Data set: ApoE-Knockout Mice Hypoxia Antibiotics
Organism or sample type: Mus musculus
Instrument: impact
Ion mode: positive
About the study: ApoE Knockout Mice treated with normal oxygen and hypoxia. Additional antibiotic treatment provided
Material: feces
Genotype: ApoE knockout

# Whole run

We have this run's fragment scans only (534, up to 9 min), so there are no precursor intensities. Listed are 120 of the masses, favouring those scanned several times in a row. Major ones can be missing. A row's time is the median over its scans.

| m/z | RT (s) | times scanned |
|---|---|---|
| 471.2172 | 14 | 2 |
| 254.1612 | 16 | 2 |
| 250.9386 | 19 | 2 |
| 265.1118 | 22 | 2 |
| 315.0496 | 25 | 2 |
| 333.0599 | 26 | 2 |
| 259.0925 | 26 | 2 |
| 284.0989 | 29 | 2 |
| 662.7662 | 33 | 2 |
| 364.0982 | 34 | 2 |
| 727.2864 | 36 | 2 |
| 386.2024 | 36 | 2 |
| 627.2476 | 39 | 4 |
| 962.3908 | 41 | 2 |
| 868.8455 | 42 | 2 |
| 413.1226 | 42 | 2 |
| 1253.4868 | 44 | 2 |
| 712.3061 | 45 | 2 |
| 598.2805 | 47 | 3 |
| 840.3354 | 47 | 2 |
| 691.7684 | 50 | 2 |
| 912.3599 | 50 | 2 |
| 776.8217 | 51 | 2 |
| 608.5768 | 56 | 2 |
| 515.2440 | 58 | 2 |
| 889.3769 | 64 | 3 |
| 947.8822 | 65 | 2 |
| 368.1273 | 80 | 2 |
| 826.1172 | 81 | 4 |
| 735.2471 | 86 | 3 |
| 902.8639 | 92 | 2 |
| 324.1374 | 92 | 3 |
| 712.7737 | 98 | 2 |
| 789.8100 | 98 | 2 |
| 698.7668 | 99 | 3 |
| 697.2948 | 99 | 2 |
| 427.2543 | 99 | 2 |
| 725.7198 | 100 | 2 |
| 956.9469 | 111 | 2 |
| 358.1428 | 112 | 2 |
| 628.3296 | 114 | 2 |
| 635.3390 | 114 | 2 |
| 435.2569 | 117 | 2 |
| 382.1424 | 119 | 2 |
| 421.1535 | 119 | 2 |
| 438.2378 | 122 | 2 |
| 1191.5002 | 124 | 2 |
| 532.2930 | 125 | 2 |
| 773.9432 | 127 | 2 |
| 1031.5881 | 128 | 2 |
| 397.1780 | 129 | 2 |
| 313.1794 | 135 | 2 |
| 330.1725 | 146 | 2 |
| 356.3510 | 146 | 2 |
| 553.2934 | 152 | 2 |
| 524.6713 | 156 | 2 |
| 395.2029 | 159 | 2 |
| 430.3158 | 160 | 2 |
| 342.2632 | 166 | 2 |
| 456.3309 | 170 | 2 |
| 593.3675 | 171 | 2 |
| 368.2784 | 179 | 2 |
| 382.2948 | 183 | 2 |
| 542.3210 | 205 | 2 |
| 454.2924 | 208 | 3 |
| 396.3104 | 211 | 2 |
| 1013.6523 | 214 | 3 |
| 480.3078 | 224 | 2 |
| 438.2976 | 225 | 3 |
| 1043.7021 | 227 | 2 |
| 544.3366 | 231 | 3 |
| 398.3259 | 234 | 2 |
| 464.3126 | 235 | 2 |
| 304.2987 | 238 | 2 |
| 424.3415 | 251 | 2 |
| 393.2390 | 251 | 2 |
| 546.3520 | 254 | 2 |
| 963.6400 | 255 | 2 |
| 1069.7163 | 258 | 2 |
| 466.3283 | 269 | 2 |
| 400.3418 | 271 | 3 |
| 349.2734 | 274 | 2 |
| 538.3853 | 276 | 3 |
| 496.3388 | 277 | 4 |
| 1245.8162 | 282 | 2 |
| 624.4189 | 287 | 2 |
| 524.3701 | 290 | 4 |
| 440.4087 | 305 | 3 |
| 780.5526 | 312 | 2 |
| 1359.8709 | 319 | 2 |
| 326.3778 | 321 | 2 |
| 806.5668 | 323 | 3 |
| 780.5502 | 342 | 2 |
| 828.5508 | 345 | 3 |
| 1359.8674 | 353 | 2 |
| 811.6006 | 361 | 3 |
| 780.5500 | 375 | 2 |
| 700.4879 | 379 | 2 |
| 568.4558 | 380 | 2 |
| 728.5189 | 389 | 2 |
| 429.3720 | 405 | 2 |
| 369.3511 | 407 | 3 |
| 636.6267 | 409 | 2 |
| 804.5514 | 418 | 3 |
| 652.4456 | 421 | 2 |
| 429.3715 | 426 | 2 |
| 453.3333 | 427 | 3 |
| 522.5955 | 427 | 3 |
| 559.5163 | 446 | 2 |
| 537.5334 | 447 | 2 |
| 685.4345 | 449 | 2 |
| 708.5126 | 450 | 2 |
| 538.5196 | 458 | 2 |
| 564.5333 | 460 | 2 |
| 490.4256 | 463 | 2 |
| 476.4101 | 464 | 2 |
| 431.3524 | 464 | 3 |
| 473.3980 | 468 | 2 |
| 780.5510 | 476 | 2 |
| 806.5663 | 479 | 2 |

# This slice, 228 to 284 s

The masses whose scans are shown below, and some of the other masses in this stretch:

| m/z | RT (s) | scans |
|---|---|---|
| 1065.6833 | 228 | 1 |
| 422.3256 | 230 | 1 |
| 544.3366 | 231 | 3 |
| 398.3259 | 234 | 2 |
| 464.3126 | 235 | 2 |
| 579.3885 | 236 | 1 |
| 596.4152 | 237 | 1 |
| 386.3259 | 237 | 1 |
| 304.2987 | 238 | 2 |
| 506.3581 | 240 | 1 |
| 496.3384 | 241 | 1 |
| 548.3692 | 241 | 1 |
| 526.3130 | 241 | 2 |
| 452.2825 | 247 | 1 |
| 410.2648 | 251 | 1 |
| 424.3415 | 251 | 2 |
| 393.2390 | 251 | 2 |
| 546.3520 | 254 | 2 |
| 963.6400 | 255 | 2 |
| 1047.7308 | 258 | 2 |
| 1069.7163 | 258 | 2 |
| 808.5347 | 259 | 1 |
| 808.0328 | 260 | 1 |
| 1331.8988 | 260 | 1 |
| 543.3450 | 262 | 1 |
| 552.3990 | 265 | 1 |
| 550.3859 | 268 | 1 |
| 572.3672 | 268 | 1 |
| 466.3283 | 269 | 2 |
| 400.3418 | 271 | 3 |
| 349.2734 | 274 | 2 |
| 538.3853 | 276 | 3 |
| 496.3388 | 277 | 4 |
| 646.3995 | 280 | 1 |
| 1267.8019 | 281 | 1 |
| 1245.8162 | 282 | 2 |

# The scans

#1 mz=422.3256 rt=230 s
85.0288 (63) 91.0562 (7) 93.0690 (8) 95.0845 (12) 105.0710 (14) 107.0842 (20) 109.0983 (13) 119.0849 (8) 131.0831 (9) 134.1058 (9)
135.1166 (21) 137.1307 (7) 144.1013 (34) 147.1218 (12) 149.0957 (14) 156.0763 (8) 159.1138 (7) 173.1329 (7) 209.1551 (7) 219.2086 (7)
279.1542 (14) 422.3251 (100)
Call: The ion is C25H44NO4+. This scan alone may not settle the call.

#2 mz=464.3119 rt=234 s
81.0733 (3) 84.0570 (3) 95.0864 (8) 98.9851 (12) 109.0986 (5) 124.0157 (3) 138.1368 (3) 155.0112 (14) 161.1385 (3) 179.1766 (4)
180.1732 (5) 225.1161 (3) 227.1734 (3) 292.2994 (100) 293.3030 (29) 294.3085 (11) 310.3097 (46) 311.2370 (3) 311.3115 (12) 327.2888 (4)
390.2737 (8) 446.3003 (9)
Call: Probably LPE O-18:2, C23H46NO6P, as [M+H]+. This scan alone may not settle the call.

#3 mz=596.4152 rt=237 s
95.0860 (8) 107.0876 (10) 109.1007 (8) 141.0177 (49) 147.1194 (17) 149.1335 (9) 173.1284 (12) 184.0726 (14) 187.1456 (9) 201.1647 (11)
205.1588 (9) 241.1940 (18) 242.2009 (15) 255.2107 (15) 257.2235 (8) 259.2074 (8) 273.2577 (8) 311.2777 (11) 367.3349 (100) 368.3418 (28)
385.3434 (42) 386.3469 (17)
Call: Best ion formula, uncertain: C33H58NO8+. This scan alone may not settle the call.

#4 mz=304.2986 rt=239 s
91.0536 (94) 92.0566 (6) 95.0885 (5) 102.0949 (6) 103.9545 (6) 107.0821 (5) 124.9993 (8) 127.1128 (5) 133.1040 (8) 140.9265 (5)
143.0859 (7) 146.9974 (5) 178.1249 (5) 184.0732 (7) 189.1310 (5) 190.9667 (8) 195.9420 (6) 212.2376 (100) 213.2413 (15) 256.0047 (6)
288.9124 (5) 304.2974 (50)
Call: Candidate ion formulas, none certain: C21H38N+, score 0.33. Fragments with one fitting formula: 91.0536 C7H7+. Possible markers: 91.0536 (benzyl or tropylium).

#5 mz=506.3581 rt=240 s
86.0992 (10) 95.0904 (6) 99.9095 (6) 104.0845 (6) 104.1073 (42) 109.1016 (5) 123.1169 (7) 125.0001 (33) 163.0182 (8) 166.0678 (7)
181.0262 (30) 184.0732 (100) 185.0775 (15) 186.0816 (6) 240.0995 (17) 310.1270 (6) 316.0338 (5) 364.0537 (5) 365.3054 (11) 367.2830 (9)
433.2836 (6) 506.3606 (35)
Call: Assigned ions: 184.0732 C5H15NO4P+, 125.0001 C2H6O4P+, 104.1073 C5H14NO+. Probably LPC O-18:2, C26H52NO6P, as [M+H]+.

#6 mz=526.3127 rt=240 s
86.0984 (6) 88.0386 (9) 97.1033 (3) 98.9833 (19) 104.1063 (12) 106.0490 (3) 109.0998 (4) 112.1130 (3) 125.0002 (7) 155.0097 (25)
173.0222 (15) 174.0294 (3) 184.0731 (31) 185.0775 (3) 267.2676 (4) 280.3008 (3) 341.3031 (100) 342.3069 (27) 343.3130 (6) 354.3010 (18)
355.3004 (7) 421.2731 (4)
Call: A weak lead: LPS 18:0, C24H48NO9P, [M+H]+.

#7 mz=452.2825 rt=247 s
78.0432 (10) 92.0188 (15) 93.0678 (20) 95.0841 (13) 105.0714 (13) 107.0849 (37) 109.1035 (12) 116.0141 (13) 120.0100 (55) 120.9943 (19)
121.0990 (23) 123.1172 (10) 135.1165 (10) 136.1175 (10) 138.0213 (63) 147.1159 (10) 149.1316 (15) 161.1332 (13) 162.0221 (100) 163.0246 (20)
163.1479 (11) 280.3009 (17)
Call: Best ion formula, uncertain: C25H42NO4S+. This scan alone may not settle the call.

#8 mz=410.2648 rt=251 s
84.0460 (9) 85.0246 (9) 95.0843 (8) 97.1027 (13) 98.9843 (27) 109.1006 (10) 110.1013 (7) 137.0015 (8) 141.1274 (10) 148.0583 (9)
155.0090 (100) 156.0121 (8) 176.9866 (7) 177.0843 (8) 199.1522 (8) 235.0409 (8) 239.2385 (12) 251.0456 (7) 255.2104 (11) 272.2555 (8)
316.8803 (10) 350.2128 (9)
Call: The ion is C19H41NO6P+. This scan alone may not settle the call.

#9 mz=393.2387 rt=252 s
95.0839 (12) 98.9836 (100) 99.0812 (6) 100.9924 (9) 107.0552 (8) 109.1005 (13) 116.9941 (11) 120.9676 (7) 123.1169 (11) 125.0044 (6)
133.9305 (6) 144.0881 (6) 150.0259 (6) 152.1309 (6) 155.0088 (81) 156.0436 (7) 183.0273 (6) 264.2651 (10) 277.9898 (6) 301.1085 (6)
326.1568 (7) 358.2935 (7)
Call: Ion C19H38O6P+, likely [M+H]+ of C19H37O6P; structure open. This scan alone may not settle the call.

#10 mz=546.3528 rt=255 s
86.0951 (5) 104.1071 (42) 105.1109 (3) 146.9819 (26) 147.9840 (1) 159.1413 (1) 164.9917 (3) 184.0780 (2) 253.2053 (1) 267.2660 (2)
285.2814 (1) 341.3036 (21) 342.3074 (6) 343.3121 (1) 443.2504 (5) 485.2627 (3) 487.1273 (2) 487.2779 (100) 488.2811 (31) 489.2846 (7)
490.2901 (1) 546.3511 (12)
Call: Fragments: 487.2779 C23H45NaO7P+, 104.1071 C5H14NO+. [M+Na]+ of LPC 18:0, C26H54NO7P; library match, given at the level the spectrum supports. The spectrum gives chain length, not branching or attachment site.

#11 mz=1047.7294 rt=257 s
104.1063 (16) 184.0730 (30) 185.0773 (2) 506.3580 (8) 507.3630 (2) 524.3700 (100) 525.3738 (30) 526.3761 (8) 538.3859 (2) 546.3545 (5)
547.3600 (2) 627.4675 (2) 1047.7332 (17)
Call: Comes out with scan 10, and the two masses fit one molecule, C26H54NO7P, as [M+Na]+ there and [2M+H]+ here. The ion is then C52H109N2O14P2+.

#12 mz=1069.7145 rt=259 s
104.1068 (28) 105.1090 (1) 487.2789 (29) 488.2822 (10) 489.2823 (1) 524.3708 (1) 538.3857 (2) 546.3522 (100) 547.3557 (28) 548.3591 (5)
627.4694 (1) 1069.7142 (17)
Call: Elutes with scan 10, and the two masses fit one molecule, C26H54NO7P, as [M+Na]+ there and [2M+Na]+ here. So this ion is probably C52H108N2NaO14P2+.

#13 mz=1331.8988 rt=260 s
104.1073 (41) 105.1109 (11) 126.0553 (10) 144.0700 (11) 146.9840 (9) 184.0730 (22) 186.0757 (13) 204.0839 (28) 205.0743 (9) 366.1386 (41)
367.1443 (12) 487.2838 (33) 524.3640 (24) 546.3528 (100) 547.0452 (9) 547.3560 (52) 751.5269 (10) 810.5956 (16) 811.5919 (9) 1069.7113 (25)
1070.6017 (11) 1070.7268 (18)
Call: Fragments with one fitting formula: 126.0553 C6H8NO2+, 104.1073 C5H14NO+. Possible markers: 104.1073 (choline).

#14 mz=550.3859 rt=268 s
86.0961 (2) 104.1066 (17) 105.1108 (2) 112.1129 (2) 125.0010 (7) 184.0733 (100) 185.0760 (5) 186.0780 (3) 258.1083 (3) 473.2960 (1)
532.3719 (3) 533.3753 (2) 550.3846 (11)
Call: Fragments: 184.0733 C5H15NO4P+, 104.1066 C5H14NO+. lysophosphatidylcholine; LPC 20:1; C28H56NO7P; [M+H]+.

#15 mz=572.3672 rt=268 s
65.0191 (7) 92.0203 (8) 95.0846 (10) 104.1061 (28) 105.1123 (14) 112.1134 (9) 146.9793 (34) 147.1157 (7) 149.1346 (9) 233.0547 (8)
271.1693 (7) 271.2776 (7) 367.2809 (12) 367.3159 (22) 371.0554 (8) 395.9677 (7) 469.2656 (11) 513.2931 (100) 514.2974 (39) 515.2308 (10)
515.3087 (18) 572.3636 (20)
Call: Appears at about the same time as scan 14, and the two masses fit one molecule, C28H56NO7P, as [M+H]+ there and [M+Na]+ here. That would make the ion C28H56NNaO7P+.

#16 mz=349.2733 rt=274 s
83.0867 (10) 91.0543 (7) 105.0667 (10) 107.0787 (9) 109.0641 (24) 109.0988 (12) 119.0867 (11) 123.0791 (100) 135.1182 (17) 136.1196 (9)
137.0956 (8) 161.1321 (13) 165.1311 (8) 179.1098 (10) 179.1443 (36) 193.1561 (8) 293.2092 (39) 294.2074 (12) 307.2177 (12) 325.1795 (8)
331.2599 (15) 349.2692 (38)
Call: Assigned ions: 161.1321 C12H17+, 109.0641 C7H9O+. Best ion formula, uncertain: C22H37O3+.

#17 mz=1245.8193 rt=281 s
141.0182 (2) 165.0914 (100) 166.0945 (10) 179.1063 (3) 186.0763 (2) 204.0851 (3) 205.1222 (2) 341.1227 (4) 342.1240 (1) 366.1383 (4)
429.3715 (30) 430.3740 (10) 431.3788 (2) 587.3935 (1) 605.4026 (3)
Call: Fragment formulas: 429.3715 C29H49O2+, 165.0914 C10H13O2+. Best ion formula, uncertain: C70H117O18+.

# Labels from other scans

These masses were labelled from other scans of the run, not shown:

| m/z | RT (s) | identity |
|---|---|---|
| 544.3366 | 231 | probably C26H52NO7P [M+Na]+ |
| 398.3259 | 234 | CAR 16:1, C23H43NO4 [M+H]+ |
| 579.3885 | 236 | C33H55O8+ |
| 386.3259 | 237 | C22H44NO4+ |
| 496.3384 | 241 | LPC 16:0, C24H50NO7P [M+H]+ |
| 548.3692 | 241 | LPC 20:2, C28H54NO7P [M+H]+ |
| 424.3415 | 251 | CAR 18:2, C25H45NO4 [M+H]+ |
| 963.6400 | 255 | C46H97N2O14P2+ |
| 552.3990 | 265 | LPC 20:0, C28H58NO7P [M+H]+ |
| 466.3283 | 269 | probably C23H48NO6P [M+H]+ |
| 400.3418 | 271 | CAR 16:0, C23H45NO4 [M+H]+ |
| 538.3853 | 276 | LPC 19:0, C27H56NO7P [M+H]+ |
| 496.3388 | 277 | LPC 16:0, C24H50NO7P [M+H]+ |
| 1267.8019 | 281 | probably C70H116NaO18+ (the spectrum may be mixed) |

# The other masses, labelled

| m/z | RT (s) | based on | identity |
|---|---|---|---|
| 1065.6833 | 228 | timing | probably [2M+Na]+ of the molecule that gives 544.3366 (C26H52NO7P) |
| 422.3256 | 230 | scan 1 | probably C25H44NO4+ |
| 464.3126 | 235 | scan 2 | likely LPE O-18:2, C23H46NO6P [M+H]+ |
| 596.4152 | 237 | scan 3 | tentatively C33H58NO8+ |
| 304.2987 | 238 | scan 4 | unknown |
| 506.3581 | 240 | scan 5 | likely LPC O-18:2, C26H52NO6P [M+H]+ |
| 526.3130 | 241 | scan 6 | tentatively LPS 18:0, C24H48NO9P [M+H]+ |
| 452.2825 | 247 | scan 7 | tentatively C25H42NO4S+ |
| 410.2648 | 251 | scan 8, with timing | probably [M+NH4]+ of the molecule that gives 393.2390 (C19H37O6P) |
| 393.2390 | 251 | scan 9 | probably C19H37O6P [M+H]+ |
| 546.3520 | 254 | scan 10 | putatively LPC 18:0, C26H54NO7P [M+Na]+ |
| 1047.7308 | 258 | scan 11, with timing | probably [2M+H]+ of the molecule that gives 546.3520 (putatively LPC 18:0) |
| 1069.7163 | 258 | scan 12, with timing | probably [2M+Na]+ of the molecule that gives 546.3520 (putatively LPC 18:0) |
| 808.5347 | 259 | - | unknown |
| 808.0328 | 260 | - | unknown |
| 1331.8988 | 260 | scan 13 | unknown |
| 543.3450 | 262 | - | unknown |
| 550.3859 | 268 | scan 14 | LPC 20:1, C28H56NO7P [M+H]+ |
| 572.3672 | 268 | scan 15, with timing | probably [M+Na]+ of the molecule that gives 550.3859 (LPC 20:1) |
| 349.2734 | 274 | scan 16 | tentatively C22H37O3+ |
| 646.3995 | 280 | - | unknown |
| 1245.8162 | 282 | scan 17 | tentatively C70H117O18+ |

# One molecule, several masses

- At 231 s, 2 masses probably come from one molecule, C26H52NO7P: 544.3366 [M+Na]+ and 1065.6833 [2M+Na]+.
- At 251 s, 2 masses probably come from one molecule, C19H37O6P: 393.2390 [M+H]+ and 410.2648 [M+NH4]+.
- At 254 s, 3 masses probably come from one molecule, putatively LPC 18:0 (C26H54NO7P): 546.3520 [M+Na]+, 1047.7308 [2M+H]+ and 1069.7163 [2M+Na]+.
- At 268 s, 2 masses probably come from one molecule, LPC 20:1 (C28H56NO7P): 550.3859 [M+H]+ and 572.3672 [M+Na]+.